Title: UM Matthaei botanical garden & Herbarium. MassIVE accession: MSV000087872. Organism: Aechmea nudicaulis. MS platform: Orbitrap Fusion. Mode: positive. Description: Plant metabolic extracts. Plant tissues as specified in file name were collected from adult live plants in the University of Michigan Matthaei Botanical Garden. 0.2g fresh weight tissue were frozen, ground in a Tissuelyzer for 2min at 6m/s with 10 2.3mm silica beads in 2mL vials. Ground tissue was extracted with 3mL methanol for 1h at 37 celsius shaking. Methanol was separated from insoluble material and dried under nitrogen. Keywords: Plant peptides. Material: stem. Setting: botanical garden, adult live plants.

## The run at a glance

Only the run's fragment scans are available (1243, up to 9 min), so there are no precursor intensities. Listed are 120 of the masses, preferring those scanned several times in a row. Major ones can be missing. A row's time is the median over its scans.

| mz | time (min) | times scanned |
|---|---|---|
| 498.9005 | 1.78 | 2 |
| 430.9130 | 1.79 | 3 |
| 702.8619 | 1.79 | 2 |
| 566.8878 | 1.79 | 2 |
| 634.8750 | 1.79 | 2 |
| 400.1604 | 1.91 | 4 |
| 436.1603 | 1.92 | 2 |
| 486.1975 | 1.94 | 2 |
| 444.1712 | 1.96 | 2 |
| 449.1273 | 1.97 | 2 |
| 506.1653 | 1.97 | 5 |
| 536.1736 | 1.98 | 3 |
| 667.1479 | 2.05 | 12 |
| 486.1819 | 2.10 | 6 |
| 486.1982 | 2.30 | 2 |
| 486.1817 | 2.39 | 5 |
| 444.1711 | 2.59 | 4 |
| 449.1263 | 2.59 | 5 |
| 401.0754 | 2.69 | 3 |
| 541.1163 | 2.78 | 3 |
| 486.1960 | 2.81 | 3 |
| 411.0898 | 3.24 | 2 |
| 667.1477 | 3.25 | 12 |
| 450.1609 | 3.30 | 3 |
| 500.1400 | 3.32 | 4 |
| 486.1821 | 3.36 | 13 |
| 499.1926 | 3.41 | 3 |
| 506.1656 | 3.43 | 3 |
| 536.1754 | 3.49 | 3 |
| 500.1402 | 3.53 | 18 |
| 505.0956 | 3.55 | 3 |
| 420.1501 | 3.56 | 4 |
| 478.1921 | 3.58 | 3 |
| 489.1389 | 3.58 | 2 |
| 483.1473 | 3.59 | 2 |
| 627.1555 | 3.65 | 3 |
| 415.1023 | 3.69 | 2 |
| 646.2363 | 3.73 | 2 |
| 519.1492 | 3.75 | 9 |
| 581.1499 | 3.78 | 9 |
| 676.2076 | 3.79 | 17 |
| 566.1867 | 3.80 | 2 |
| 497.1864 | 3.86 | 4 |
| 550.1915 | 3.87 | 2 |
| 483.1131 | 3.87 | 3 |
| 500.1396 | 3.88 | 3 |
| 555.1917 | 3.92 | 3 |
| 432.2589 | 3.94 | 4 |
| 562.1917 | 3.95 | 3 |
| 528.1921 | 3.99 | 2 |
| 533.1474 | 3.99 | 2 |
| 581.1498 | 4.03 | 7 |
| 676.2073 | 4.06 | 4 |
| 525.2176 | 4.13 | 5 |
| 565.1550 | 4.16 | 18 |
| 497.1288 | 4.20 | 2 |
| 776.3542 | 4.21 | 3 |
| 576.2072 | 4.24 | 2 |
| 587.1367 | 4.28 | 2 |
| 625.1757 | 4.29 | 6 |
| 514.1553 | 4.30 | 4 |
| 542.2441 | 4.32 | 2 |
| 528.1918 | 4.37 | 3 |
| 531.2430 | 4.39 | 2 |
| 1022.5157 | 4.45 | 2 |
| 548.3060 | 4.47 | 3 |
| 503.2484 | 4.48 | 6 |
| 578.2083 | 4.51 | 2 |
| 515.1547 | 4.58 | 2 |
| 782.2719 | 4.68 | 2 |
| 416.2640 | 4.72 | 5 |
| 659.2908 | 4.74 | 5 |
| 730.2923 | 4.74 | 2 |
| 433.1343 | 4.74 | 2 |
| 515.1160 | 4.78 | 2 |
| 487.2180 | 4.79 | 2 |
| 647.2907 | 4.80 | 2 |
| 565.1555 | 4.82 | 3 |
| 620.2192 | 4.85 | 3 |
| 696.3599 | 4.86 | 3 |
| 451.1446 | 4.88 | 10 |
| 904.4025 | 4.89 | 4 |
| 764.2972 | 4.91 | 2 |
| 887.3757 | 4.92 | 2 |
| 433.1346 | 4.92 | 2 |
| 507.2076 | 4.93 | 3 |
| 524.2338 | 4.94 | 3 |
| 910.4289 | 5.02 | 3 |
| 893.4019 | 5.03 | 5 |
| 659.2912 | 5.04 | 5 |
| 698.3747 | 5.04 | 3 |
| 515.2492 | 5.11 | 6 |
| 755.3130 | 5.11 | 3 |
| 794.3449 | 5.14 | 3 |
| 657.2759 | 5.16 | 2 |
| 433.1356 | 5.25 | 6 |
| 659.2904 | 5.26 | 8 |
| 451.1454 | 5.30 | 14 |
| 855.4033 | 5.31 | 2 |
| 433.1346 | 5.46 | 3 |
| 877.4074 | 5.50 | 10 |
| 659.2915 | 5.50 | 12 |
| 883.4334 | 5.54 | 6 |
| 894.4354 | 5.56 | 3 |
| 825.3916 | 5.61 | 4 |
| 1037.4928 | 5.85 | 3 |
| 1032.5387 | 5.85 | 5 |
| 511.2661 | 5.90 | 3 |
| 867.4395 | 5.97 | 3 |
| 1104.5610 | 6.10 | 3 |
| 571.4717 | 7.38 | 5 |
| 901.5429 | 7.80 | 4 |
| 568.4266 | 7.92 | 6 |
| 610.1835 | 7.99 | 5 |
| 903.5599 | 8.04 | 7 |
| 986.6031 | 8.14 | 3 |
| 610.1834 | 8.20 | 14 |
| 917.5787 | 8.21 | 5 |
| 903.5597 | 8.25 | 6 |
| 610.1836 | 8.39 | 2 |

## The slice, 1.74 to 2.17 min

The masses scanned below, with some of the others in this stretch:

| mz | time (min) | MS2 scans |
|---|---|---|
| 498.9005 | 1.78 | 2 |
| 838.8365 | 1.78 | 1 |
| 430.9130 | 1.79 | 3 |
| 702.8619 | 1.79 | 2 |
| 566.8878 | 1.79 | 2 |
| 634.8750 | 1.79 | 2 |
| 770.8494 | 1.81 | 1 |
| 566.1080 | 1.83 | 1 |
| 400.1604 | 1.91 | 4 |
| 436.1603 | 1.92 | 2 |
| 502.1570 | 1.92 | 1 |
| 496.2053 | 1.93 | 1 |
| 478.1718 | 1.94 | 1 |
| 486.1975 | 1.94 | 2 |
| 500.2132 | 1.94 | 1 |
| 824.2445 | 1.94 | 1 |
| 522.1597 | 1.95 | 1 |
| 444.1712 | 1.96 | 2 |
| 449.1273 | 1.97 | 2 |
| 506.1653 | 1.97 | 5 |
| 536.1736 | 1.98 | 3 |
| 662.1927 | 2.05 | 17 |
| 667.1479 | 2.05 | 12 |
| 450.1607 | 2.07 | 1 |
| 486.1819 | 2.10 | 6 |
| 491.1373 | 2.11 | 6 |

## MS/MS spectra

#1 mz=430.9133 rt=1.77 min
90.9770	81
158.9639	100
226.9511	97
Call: Likely salt cluster ion.

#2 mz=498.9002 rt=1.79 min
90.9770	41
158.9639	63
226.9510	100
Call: Likely salt cluster ion.

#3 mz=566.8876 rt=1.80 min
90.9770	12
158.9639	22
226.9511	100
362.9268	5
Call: Likely salt cluster ion.

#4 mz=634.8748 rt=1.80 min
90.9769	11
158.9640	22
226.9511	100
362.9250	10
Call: Likely salt cluster ion.

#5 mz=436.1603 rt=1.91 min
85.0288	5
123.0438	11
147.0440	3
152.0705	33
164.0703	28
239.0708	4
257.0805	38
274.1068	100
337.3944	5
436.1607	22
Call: Likely formula C21H25NO9 ([M+H]+, ion C21H26NO9+).
Assigned peaks: 85.0288 = C4H5O2+; 123.0438 = C7H7O2+; 152.0705 = C8H10NO2+; 164.0703 = C9H10NO2+; 257.0805 = C15H13O4+; 274.1068 = C15H16NO4+; 436.1607 = C21H26NO9+ (precursor)

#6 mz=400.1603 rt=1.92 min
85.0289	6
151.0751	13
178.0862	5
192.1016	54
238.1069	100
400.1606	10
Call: Likely formula C18H25NO9 ([M+H]+, ion C18H26NO9+).
Assigned peaks: 85.0289 = C4H5O2+; 151.0751 = C9H11O2+; 178.0862 = C10H12NO2+; 192.1016 = C11H14NO2+; 238.1069 = C12H16NO4+; 400.1606 = C18H26NO9+ (precursor)

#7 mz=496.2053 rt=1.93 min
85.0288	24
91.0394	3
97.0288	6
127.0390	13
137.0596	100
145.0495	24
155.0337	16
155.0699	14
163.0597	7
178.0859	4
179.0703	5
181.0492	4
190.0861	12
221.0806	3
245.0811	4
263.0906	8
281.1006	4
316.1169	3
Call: Likely formula C20H30O13 ([M+NH4]+, ion C20H34NO13+).
Assigned peaks: 85.0288 = C4H5O2+; 97.0288 = C5H5O2+; 137.0596 = C8H9O2+; 155.0337 = C7H7O4+; 155.0699 = C8H11O3+; 163.0597 = C6H11O5+; 179.0703 = C10H11O3+; 181.0492 = C9H9O4+; 190.0861 = C11H12NO2+; 245.0811 = C14H13O4+; 263.0906 = C14H15O5+

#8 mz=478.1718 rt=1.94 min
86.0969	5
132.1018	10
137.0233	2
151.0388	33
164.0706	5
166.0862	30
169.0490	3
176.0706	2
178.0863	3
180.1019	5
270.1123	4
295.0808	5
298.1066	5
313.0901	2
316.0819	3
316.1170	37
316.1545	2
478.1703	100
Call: Likely formula C23H27NO10 ([M+H]+, ion C23H28NO10+). This scan alone may not settle the call.
Chance of each structure for C23H27NO10 [M+H]+: NCCc1ccc(OC2OC(COC(=O)C=Cc3ccc(O)c(O)c3)C(O)C(O)C2O)c(O)c1 (in silico) (0.09); NCCc1ccc(O)c(OC2OC(COC(=O)C=Cc3ccc(O)c(O)c3)C(O)C(O)C2O)c1 (in silico) (0.04); other (0.87)
Assigned peaks: 86.0969 = C5H12N+; 132.1018 = C6H14NO2+; 137.0233 = C7H5O3+; 151.0388 = C8H7O3+; 164.0706 = C9H10NO2+; 166.0862 = C9H12NO2+; 169.0490 = C8H9O4+; 176.0706 = C10H10NO2+; 178.0863 = C10H12NO2+; 180.1019 = C10H14NO2+; 270.1123 = C16H16NO3+; 295.0808 = C14H15O7+; 298.1066 = C17H16NO4+; 313.0901 = C14H17O8+; 316.0819 = C16H14NO6+; 316.1170 = C17H18NO5+; 316.1545 = C18H22NO4+; 478.1703 = C23H28NO10+ (precursor)

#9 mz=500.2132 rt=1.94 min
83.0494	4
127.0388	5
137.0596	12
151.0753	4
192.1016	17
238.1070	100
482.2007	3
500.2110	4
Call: Likely formula C23H33NO11 ([M+H]+, ion C23H34NO11+).
Assigned peaks: 83.0494 = C5H7O+; 137.0596 = C8H9O2+; 192.1016 = C11H14NO2+; 238.1070 = C12H16NO4+; 500.2110 = C23H34NO11+ (precursor)

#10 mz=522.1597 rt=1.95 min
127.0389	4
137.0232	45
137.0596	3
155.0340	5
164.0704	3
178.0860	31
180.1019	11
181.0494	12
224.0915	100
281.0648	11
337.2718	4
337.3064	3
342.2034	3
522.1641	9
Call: Likely formula C24H27NO12 ([M+H]+, ion C24H28NO12+).
Assigned peaks: 137.0232 = C7H5O3+; 155.0340 = C7H7O4+; 178.0860 = C10H12NO2+; 180.1019 = C10H14NO2+; 181.0494 = C9H9O4+; 224.0915 = C11H14NO4+; 281.0648 = C13H13O7+; 522.1641 = C24H28NO12+ (precursor)

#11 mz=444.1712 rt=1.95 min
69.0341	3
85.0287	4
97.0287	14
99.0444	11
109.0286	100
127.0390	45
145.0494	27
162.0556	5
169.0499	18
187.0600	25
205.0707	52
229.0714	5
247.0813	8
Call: Tentatively CC(=O)OCC1OC(OC2C(COC(C)=O)OC(O)C(O)C2O)C(O)C(O)C1O or a related isomer (C16H26O13, [M+NH4]+). Class: Organooxygen compounds.
Assigned peaks: 85.0287 = C4H5O2+; 97.0287 = C5H5O2+; 99.0444 = C5H7O2+; 109.0286 = C6H5O2+; 162.0556 = C9H8NO2+; 169.0499 = C8H9O4+; 187.0600 = C8H11O5+; 205.0707 = C8H13O6+; 229.0714 = C10H13O6+; 247.0813 = C10H15O7+

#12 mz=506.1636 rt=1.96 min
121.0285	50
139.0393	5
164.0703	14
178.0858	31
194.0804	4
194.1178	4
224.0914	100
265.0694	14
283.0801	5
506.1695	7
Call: Ion formula probably C24H28NO11+. This scan alone may not settle the call.
Assigned peaks: 121.0285 = C7H5O2+; 139.0393 = C7H7O3+; 164.0703 = C9H10NO2+; 178.0858 = C10H12NO2+; 194.1178 = C11H16NO2+; 224.0914 = C11H14NO4+; 265.0694 = C13H13O6+; 283.0801 = C13H15O7+; 506.1695 = C24H28NO11+ (precursor)

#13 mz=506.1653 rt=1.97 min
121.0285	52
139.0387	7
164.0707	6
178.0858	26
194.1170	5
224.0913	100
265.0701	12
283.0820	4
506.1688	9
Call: Ion formula probably C24H28NO11+. This scan alone may not settle the call.
Assigned peaks: 121.0285 = C7H5O2+; 139.0387 = C7H7O3+; 164.0707 = C9H10NO2+; 178.0858 = C10H12NO2+; 194.1170 = C11H16NO2+; 224.0913 = C11H14NO4+; 265.0701 = C13H13O6+; 283.0820 = C13H15O7+; 506.1688 = C24H28NO11+ (precursor)

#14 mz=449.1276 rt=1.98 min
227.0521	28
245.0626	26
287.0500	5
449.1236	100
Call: Elutes with scan 11, and the two masses fit one molecule, C16H26O13, as [M+NH4]+ there and [M+Na]+ here. The ion is then C16H26NaO13+.
Assigned peaks: 227.0521 = C8H12NaO6+; 245.0626 = C8H14NaO7+; 449.1236 = C16H26NaO13+ (precursor)

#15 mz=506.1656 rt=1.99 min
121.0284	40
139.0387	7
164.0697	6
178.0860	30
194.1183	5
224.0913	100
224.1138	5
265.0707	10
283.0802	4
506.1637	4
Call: Ion formula probably C24H28NO11+. This scan alone may not settle the call.
Assigned peaks: 121.0284 = C7H5O2+; 139.0387 = C7H7O3+; 164.0697 = C9H10NO2+; 178.0860 = C10H12NO2+; 194.1183 = C11H16NO2+; 224.0913 = C11H14NO4+; 224.1138 = C8H18NO6+; 265.0707 = C13H13O6+; 506.1637 = C24H28NO11+ (precursor)

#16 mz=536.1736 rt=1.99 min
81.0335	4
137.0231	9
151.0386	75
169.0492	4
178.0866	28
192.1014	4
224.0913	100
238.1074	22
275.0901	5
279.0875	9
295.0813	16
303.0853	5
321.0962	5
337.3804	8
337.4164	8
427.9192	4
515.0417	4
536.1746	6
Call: Likely formula C25H29NO12 ([M+H]+, ion C25H30NO12+).
Assigned peaks: 137.0231 = C7H5O3+; 151.0386 = C8H7O3+; 169.0492 = C8H9O4+; 178.0866 = C10H12NO2+; 192.1014 = C11H14NO2+; 224.0913 = C11H14NO4+; 238.1074 = C12H16NO4+; 275.0901 = C15H15O5+; 279.0875 = C14H15O6+; 295.0813 = C14H15O7+; 303.0853 = C16H15O6+; 321.0962 = C16H17O7+; 536.1746 = C25H30NO12+ (precursor)

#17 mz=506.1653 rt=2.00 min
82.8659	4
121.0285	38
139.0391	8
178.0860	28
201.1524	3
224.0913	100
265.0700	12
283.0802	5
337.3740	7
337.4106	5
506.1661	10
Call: Likely formula C24H27NO11 ([M+H]+, ion C24H28NO11+). This scan alone may not settle the call.
Assigned peaks: 121.0285 = C7H5O2+; 139.0391 = C7H7O3+; 178.0860 = C10H12NO2+; 224.0913 = C11H14NO4+; 265.0700 = C13H13O6+; 283.0802 = C13H15O7+; 506.1661 = C24H28NO11+ (precursor)

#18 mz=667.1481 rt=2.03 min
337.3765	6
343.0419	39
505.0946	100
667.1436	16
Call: Ion formula probably C27H32NaO18+.
Chance of each structure for C27H32O18 [M+Na]+: O=C1c2c(O)cc(O)cc2OC(c2cc(O)c(O)c(O)c2)C1OC1OC(CO)C(OC2OC(CO)C(O)C(O)C2O)C(O)C1O (0.11); other (0.89)
Assigned peaks: 343.0419 = C15H12NaO8+; 505.0946 = C21H22NaO13+; 667.1436 = C27H32NaO18+ (precursor)

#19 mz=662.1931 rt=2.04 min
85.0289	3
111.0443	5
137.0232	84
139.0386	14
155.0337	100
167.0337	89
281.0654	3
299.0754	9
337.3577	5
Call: Likely formula C27H32O18 ([M+NH4]+, ion C27H36NO18+).
Assigned peaks: 111.0443 = C6H7O2+; 137.0232 = C7H5O3+; 139.0386 = C7H7O3+; 155.0337 = C7H7O4+; 167.0337 = C8H7O4+; 299.0754 = C13H15O8+

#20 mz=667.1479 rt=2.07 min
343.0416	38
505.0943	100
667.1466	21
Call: Ion formula probably C27H32NaO18+.
Assigned peaks: 343.0416 = C15H12NaO8+; 505.0943 = C21H22NaO13+; 667.1466 = C27H32NaO18+ (precursor)

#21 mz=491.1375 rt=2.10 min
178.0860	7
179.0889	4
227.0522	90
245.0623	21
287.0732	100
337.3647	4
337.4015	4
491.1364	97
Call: Likely formula C18H28O14 ([M+Na]+, ion C18H28NaO14+).
Chance of each structure for C18H28O14 [M+Na]+: CC(=O)OCC1OC(OC2(CO)OC(COC(C)=O)C(OC(C)=O)C2O)C(O)C(O)C1O (0.06); CC(=O)OCC1OC(OC2(COC(C)=O)OC(CO)C(O)C2O)C(O)C(OC(C)=O)C1O (0.04); CC(=O)OCC1OC(CO)(OC2OC(CO)C(O)C(OC(C)=O)C2O)C(O)C1OC(C)=O (0.03); other (0.87)
Assigned peaks: 227.0522 = C8H12NaO6+; 245.0623 = C8H14NaO7+; 287.0732 = C10H16NaO8+; 491.1364 = C18H28NaO14+ (precursor)

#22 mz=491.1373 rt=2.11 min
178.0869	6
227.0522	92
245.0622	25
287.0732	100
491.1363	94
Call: Likely formula C18H28O14 ([M+Na]+, ion C18H28NaO14+).
Chance of each structure for C18H28O14 [M+Na]+: CC(=O)OCC1OC(OC2(CO)OC(COC(C)=O)C(OC(C)=O)C2O)C(O)C(O)C1O (0.06); CC(=O)OCC1OC(OC2(COC(C)=O)OC(CO)C(O)C2O)C(O)C(OC(C)=O)C1O (0.04); CC(=O)OCC1OC(CO)(OC2OC(CO)C(O)C(OC(C)=O)C2O)C(O)C1OC(C)=O (0.03); other (0.87)
Assigned peaks: 227.0522 = C8H12NaO6+; 245.0622 = C8H14NaO7+; 287.0732 = C10H16NaO8+; 491.1363 = C18H28NaO14+ (precursor)

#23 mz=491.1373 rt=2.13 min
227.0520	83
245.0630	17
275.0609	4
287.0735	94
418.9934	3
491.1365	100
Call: Likely formula C18H28O14 ([M+Na]+, ion C18H28NaO14+).
Chance of each structure for C18H28O14 [M+Na]+: CC(=O)OCC1OC(OC2(CO)OC(COC(C)=O)C(OC(C)=O)C2O)C(O)C(O)C1O (0.06); CC(=O)OCC1OC(OC2(COC(C)=O)OC(CO)C(O)C2O)C(O)C(OC(C)=O)C1O (0.04); CC(=O)OCC1OC(CO)(OC2OC(CO)C(O)C(OC(C)=O)C2O)C(O)C1OC(C)=O (0.03); other (0.87)
Assigned peaks: 227.0520 = C8H12NaO6+; 245.0630 = C8H14NaO7+; 275.0609 = C7H15O11+; 287.0735 = C10H16NaO8+; 491.1365 = C18H28NaO14+ (precursor)

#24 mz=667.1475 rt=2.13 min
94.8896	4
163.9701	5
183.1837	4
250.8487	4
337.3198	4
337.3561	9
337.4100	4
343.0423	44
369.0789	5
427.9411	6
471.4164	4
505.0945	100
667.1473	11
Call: Likely formula C27H32O18 ([M+Na]+, ion C27H32NaO18+). This scan alone may not settle the call.
Assigned peaks: 343.0423 = C15H12NaO8+; 369.0789 = C14H18NaO10+; 505.0945 = C21H22NaO13+; 667.1473 = C27H32NaO18+ (precursor)

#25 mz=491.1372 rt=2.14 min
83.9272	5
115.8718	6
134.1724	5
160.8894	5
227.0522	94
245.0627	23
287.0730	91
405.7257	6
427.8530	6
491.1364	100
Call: Likely formula C18H28O14 ([M+Na]+, ion C18H28NaO14+).
Chance of each structure for C18H28O14 [M+Na]+: CC(=O)OCC1OC(OC2(CO)OC(COC(C)=O)C(OC(C)=O)C2O)C(O)C(O)C1O (0.06); CC(=O)OCC1OC(OC2(COC(C)=O)OC(CO)C(O)C2O)C(O)C(OC(C)=O)C1O (0.04); CC(=O)OCC1OC(CO)(OC2OC(CO)C(O)C(OC(C)=O)C2O)C(O)C1OC(C)=O (0.03); other (0.87)
Assigned peaks: 227.0522 = C8H12NaO6+; 245.0627 = C8H14NaO7+; 287.0730 = C10H16NaO8+; 491.1364 = C18H28NaO14+ (precursor)

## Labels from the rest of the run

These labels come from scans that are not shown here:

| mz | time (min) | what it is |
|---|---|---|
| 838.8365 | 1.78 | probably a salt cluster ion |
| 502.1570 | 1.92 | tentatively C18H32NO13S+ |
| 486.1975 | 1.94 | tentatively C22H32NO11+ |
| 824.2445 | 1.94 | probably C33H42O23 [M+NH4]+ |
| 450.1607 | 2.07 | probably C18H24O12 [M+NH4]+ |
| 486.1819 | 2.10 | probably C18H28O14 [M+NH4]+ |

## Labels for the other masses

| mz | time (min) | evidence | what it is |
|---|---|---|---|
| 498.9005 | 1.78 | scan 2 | probably a salt cluster ion |
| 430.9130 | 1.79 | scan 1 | probably a salt cluster ion |
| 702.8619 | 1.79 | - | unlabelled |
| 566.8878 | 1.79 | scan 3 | probably a salt cluster ion |
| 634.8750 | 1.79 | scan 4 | probably a salt cluster ion |
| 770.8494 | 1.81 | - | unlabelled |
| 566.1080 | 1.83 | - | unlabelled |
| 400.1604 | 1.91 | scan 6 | probably C18H25NO9 [M+H]+ |
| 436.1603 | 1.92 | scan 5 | probably C21H25NO9 [M+H]+ |
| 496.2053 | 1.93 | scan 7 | probably C20H30O13 [M+NH4]+ |
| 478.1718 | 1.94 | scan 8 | probably C23H27NO10 [M+H]+ |
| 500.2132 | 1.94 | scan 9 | probably C23H33NO11 [M+H]+ |
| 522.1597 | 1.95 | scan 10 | probably C24H27NO12 [M+H]+ |
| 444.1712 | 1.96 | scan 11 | tentatively CC(=O)OCC1OC(OC2C(COC(C)=O)OC(O)C(O)C2O)C(O)C(O)C1O or an isomer, C16H26O13 [M+NH4]+ |
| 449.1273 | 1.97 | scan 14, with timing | probably [M+Na]+ of the molecule that gives 444.1712 (C16H26O13) |
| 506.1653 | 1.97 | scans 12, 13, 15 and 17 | probably C24H27NO11 [M+H]+ |
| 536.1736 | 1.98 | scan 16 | probably C25H29NO12 [M+H]+ |
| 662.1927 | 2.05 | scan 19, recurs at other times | probably C27H32O18 [M+NH4]+ (perhaps background, or a peak's tail) |
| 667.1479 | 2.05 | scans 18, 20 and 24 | probably C27H32O18 [M+Na]+ |
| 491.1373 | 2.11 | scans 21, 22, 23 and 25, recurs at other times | probably C18H28O14 [M+Na]+ (perhaps background, or a peak's tail) |

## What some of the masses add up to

- At 1.96 min, 2 masses probably come from one molecule, tentatively CC(=O)OCC1OC(OC2C(COC(C)=O)OC(O)C(O)C2O)C(O)C(O)C1O or an isomer (C16H26O13): 444.1712 [M+NH4]+ and 449.1273 [M+Na]+.